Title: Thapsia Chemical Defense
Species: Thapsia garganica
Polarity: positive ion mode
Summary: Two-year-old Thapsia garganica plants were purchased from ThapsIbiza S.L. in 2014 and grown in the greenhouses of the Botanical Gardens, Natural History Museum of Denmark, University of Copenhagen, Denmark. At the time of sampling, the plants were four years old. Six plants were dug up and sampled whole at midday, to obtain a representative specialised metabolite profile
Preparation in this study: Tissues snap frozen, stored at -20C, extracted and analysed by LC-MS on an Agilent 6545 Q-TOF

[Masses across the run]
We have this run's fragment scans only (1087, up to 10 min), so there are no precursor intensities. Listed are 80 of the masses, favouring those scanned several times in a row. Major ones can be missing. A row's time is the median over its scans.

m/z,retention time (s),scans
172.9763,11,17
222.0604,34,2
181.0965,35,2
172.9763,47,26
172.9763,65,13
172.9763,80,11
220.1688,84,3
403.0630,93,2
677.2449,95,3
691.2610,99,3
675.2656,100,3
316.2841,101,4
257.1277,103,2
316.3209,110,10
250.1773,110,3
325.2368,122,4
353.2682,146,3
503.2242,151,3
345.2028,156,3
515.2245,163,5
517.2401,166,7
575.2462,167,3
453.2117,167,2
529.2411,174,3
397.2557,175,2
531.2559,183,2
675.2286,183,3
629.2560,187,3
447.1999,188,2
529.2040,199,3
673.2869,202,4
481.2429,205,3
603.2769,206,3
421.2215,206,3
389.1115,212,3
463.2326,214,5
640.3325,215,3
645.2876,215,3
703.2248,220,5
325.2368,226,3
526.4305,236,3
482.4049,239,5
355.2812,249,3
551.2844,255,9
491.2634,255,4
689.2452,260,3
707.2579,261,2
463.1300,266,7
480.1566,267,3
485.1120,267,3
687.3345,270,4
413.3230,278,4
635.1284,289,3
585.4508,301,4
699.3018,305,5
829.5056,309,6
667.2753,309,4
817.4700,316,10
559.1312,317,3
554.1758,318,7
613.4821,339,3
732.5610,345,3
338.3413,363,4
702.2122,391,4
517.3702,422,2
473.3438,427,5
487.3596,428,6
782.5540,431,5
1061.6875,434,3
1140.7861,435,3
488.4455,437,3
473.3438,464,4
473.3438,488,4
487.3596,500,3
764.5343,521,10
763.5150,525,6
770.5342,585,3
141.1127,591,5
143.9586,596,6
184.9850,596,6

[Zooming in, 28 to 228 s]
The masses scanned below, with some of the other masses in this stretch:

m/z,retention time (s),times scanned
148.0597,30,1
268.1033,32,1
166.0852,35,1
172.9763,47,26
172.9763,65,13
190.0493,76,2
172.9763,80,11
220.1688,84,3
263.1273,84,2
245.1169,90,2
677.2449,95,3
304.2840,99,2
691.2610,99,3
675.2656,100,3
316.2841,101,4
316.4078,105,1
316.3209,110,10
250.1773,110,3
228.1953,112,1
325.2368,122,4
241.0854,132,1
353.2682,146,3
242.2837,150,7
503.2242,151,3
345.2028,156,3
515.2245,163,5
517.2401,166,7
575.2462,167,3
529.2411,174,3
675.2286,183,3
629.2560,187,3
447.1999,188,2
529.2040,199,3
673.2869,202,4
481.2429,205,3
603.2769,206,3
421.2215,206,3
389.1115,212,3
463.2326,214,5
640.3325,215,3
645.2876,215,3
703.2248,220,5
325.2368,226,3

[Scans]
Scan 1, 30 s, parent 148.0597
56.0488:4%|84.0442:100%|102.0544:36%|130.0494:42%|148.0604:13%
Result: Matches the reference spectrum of glutamic acid. Formula C5H9NO4, ion [M+H]+, structure NC(CCC(=O)O)C(=O)O.
Peak assignments:
  56.0488: C3H6N+ loss of C2H4O4
  84.0442: C4H6NO+ loss of CH2O2 + H2O
  102.0544: C4H8NO2+ loss of CH2O2
  130.0494: C5H8NO3+ loss of H2O
  148.0604: precursor

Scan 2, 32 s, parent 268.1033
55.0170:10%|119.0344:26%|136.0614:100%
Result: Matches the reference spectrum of Adenosine. Formula C10H13N5O4, ion [M+H]+, structure Nc1ncnc2c1ncn2C1OC(CO)C(O)C1O.
Peak assignments:
  55.0170: C3H3O+
  136.0614: C5H6N5+ protonated adenine

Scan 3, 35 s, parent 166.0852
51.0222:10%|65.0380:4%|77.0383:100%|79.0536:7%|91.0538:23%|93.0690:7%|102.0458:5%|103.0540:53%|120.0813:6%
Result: The ion is C9H12NO2+.
Peak assignments:
  51.0222: C4H3+
  65.0380: C5H5+
  77.0383: C6H5+ loss of C3H7NO2
  79.0536: C6H7+ loss of C3H5NO2
  91.0538: C7H7+ loss of C2H5NO2
  93.0690: C7H9+ loss of C2H3NO2
  103.0540: C8H7+ loss of CH5NO2
  120.0813: C8H10N+ loss of CH2O2

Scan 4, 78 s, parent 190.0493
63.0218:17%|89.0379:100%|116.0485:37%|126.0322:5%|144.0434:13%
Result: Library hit: Kynurenic acid; C10H7NO3; [M+H]+; O=C(O)c1cc(O)c2ccccc2n1.
Peak assignments:
  63.0218: C5H3+
  89.0379: C7H5+
  116.0485: C8H6N+ loss of C2H2O3
  144.0434: C9H6NO+ loss of CH2O2

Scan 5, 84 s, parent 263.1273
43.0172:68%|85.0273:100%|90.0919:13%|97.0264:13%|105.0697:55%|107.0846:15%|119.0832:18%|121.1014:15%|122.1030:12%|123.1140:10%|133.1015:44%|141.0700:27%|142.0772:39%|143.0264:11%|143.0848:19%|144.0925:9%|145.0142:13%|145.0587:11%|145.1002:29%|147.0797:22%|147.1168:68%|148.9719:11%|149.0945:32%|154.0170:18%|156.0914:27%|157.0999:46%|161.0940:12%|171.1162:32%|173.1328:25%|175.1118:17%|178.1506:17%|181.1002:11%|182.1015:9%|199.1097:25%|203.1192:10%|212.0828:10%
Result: Likely formula C15H18O4 ([M+H]+, ion C15H19O4+).
Peak assignments:
  43.0172: C2H3O+
  85.0273: C4H5O2+
  105.0697: C8H9+
  107.0846: C8H11+
  121.1014: C9H13+
  133.1015: C10H13+
  141.0700: C11H9+
  142.0772: C11H10+•
  143.0848: C11H11+
  145.1002: C11H13+
  147.0797: C10H11O+
  147.1168: C11H15+
  157.0999: C12H13+
  171.1162: C13H15+ loss of C2H4O4
  173.1328: C13H17+ loss of C2H2O4
  175.1118: C12H15O+ loss of C3H4O3
  181.1002: C14H13+

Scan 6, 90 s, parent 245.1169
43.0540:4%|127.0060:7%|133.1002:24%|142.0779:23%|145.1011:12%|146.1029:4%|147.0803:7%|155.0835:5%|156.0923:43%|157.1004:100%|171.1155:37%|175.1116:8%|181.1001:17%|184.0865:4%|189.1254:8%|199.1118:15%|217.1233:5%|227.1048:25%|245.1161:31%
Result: The ion is C15H17O3+.
Peak assignments:
  43.0540: C3H7+
  133.1002: C10H13+
  142.0779: C11H10+•
  145.1011: C11H13+
  147.0803: C10H11O+ loss of C5H6O2
  156.0923: C12H12+•
  157.1004: C12H13+ loss of C3H4O3
  171.1155: C13H15+ loss of C2H2O3
  175.1116: C12H15O+ loss of C3H2O2
  181.1001: C14H13+ loss of CH2O2 + H2O
  199.1118: C14H15O+ loss of CH2O2
  227.1048: C15H15O2+ loss of H2O
  245.1161: precursor

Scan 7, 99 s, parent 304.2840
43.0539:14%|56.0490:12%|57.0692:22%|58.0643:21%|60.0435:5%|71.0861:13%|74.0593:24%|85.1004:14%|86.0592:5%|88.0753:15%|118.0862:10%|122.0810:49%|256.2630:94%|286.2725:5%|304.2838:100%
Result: The ion is C17H38NO3+.
Peak assignments:
  43.0539: C3H7+
  56.0490: C3H6N+
  57.0692: C4H9+
  58.0643: C3H8N+
  60.0435: C2H6NO+
  71.0861: C5H11+
  74.0593: C3H8NO+
  85.1004: C6H13+
  86.0592: C4H8NO+
  88.0753: C4H10NO+
  118.0862: C5H12NO2+
  122.0810: C4H12NO3+
  256.2630: C16H34NO+ loss of CH4O2
  286.2725: C17H36NO2+ loss of H2O
  304.2838: precursor

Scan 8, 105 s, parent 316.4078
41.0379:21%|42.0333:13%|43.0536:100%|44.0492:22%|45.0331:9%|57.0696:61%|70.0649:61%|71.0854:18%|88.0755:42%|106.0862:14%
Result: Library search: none. No confident formula. Small ions: 106.0862 C4H12NO2+, 88.0755 C4H10NO+, 71.0854 C5H11+, 70.0649 C4H8N+, 57.0696 C4H9+, 45.0331 C2H5O+, 44.0492 C2H6N+, 43.0536 C3H7+, 42.0333 C2H4N+, 41.0379 C3H5+.

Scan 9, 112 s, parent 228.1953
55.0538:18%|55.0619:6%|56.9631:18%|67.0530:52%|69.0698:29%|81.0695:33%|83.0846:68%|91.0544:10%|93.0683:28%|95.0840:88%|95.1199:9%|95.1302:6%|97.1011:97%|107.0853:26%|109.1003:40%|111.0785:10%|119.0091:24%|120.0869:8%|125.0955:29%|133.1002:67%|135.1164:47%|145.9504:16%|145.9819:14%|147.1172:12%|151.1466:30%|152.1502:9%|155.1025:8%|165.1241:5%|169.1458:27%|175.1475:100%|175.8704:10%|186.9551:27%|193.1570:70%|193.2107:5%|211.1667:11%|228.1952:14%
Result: Likely formula C13H25NO2 ([M+H]+, ion C13H26NO2+).
Possible structures for C13H25NO2 [M+H]+ (probability):
  13-aminotridec-8-enoic acid, NCCCCC=CCCCCCCC(=O)O: 0.15
  not listed: 0.85
Peak assignments:
  55.0538: C4H7+
  67.0530: C5H7+
  69.0698: C5H9+
  81.0695: C6H9+
  83.0846: C6H11+
  91.0544: C7H7+
  97.1011: C7H13+
  107.0853: C8H11+
  109.1003: C8H13+
  125.0955: C8H13O+
  133.1002: C10H13+
  135.1164: C10H15+
  147.1172: C11H15+
  175.1475: C13H19+ loss of 2 H2O + NH3
  193.1570: C13H21O+ loss of H2O + NH3
  228.1952: precursor

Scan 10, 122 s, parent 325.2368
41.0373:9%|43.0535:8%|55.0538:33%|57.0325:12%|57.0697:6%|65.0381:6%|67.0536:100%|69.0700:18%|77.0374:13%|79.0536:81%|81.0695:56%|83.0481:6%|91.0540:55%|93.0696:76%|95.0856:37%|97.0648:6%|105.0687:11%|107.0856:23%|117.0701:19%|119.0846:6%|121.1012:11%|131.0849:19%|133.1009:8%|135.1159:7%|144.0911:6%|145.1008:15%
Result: The ion is C19H33O4+.
Peak assignments:
  43.0535: C3H7+
  55.0538: C4H7+
  57.0325: C3H5O+
  57.0697: C4H9+
  65.0381: C5H5+
  67.0536: C5H7+
  69.0700: C5H9+
  77.0374: C6H5+
  79.0536: C6H7+
  81.0695: C6H9+
  83.0481: C5H7O+
  91.0540: C7H7+
  93.0696: C7H9+
  95.0856: C7H11+
  97.0648: C6H9O+
  105.0687: C8H9+
  107.0856: C8H11+
  117.0701: C9H9+
  119.0846: C9H11+
  121.1012: C9H13+
  131.0849: C10H11+
  133.1009: C10H13+
  135.1159: C10H15+
  145.1008: C11H13+

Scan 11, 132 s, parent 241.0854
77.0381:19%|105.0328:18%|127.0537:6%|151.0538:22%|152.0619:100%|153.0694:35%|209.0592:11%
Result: [M+H]+, C15H12O3, COC(=O)c1ccccc1C(=O)c1ccccc1, Methyl 2-benzoylbenzoate [level 2].
Peak assignments:
  77.0381: C6H5+ phenyl
  105.0328: C7H5O+ benzoyl
  127.0537: C10H7+
  151.0538: C12H7+ loss of C3H6O3
  152.0619: C12H8+•
  153.0694: C12H9+ loss of C3H4O3
  209.0592: C14H9O2+ loss of CH4O

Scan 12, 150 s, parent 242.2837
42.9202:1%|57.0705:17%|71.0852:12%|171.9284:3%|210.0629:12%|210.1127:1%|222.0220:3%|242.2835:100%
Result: The ion is C16H36N+. Likely class: Organonitrogen compounds.
Peak assignments:
  57.0705: C4H9+
  71.0852: C5H11+
  242.2835: precursor

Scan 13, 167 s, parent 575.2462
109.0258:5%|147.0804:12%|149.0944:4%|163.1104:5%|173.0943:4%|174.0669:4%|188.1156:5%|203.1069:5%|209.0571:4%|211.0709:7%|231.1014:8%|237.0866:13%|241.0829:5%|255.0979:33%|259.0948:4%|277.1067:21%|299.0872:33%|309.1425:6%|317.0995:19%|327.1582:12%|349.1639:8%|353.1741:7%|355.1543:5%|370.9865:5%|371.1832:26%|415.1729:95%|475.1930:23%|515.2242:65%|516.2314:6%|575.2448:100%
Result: Likely formula C28H40O11 ([M+Na]+, ion C28H40NaO11+).
Possible structures for C28H40O11 [M+Na]+ (probability):
  CC=C(C)C(=O)OC1C(C)=C2C(C1OC(=O)CCCCC)C(C)(OC(C)=O)CC(O)C1(O)C2OC(=O)C1(C)O: 0.38
  not listed: 0.62
Peak assignments:
  109.0258: C4H6NaO2+
  147.0804: C10H11O+
  163.1104: C11H15O+
  203.1069: C13H15O2+
  209.0571: C12H10NaO2+
  231.1014: C14H15O3+
  237.0866: C14H14NaO2+
  241.0829: C13H14NaO3+
  255.0979: C14H16NaO3+
  259.0948: C15H15O4+
  277.1067: C15H17O5+
  299.0872: C15H16NaO5+
  327.1582: C20H23O4+
  349.1639: C19H25O6+
  353.1741: C22H25O4+
  355.1543: C21H23O5+
  515.2242: C26H36NaO9+ loss of C2H4O2
  575.2448: precursor

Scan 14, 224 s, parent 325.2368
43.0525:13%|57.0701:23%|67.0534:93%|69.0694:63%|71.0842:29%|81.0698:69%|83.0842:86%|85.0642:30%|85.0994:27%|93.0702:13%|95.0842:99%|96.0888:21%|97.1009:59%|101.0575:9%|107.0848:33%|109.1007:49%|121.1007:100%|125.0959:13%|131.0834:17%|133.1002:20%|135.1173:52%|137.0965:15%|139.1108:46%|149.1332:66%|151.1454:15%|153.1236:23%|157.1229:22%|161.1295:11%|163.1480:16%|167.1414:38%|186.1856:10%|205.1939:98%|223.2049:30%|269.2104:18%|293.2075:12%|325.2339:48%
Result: The ion is C19H33O4+.
Peak assignments:
  57.0701: C4H9+
  67.0534: C5H7+
  69.0694: C5H9+
  81.0698: C6H9+
  85.0642: C5H9O+
  93.0702: C7H9+
  95.0842: C7H11+
  97.1009: C7H13+
  107.0848: C8H11+
  109.1007: C8H13+
  121.1007: C9H13+
  125.0959: C8H13O+
  133.1002: C10H13+
  135.1173: C10H15+
  137.0965: C9H13O+
  139.1108: C9H15O+
  163.1480: C12H19+
  205.1939: C15H25+
  223.2049: C15H27O+
  269.2104: C16H29O3+ loss of C3H4O
  325.2339: precursor

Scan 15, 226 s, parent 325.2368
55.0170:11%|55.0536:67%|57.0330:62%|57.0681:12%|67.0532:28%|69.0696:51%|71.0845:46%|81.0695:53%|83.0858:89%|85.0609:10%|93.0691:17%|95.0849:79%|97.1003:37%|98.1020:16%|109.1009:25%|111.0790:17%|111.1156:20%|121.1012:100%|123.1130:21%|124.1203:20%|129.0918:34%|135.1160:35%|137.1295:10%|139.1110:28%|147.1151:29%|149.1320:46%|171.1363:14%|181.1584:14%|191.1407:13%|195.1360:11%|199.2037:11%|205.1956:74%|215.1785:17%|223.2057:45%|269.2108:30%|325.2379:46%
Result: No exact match. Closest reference: MG 16:1 ([M+H-H2O]+ 311.2581), shifted by +13.9793 (+O -H2). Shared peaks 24, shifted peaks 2. Ion formula C19H33O4+. The formula is firmer than the structure.
Peak assignments:
  55.0536: C4H7+
  57.0330: C3H5O+
  67.0532: C5H7+
  69.0696: C5H9+
  71.0845: C5H11+
  81.0695: C6H9+
  83.0858: C6H11+
  93.0691: C7H9+
  95.0849: C7H11+
  97.1003: C7H13+
  109.1009: C8H13+
  111.1156: C8H15+
  121.1012: C9H13+
  135.1160: C10H15+
  139.1110: C9H15O+
  149.1320: C11H17+
  181.1584: C12H21O+
  325.2379: precursor

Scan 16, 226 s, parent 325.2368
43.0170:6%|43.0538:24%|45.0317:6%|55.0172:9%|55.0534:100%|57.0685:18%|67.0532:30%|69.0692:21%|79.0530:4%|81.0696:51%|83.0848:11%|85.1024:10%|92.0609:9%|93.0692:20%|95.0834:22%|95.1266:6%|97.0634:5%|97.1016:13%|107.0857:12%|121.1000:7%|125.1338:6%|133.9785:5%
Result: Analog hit: Prostaglandin H1 | CCCCCC(O)C=CC1C2CC(OO2)C1CCCCCCC(=O)O | [M+H-H2O]+ | delta -12.0000 | -C. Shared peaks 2, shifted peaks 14. That gives C19H33O4+. The scaffold is a hypothesis.
Peak assignments:
  43.0538: C3H7+
  55.0534: C4H7+
  67.0532: C5H7+
  69.0692: C5H9+
  79.0530: C6H7+
  81.0696: C6H9+
  83.0848: C6H11+
  93.0692: C7H9+
  97.1016: C7H13+
  107.0857: C8H11+
  121.1000: C9H13+

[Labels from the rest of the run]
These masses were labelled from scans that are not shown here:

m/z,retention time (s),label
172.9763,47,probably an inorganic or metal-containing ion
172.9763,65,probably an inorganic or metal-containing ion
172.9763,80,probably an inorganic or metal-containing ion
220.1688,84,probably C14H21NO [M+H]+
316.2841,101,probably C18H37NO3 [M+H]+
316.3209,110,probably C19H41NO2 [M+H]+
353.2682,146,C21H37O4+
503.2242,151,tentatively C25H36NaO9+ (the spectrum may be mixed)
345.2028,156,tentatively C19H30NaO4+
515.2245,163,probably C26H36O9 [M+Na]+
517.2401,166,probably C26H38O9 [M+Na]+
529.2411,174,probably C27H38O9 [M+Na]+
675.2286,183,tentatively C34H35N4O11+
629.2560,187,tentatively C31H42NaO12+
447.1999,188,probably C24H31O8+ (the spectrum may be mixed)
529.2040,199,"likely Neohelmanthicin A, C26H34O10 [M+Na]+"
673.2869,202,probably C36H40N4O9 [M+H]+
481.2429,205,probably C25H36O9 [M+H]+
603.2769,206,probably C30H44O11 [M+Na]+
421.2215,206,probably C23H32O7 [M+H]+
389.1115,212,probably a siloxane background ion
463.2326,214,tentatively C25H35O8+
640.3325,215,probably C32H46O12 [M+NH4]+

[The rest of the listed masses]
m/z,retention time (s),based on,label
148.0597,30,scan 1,"putatively glutamic acid, C5H9NO4 [M+H]+"
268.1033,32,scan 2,"putatively Adenosine, C10H13N5O4 [M+H]+"
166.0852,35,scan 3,C9H12NO2+
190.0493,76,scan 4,"putatively Kynurenic acid, C10H7NO3 [M+H]+"
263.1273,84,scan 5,probably C15H18O4 [M+H]+
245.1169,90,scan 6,C15H17O3+
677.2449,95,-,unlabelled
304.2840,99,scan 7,C17H38NO3+
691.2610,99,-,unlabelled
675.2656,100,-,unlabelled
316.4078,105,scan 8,unlabelled
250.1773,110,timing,probably [M+Na]+ of the molecule that gives 228.1953 (C13H25NO2)
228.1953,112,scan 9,probably C13H25NO2 [M+H]+
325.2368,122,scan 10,C19H33O4+
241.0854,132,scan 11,"putatively Methyl 2-benzoylbenzoate, C15H12O3 [M+H]+, usually a lab contaminant"
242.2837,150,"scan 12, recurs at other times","C16H36N+ (perhaps background, or a peak's tail)"
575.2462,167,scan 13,probably C28H40O11 [M+Na]+
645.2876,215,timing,probably [M+Na]+ of the molecule that gives 640.3325 (C32H46O12)
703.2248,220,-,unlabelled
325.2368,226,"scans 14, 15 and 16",C19H33O4+

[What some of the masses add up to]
- At 112 s, 2 masses probably come from one molecule, C13H25NO2: 228.1953 [M+H]+ and 250.1773 [M+Na]+.
- At 215 s, 2 masses probably come from one molecule, C32H46O12: 640.3325 [M+NH4]+ and 645.2876 [M+Na]+.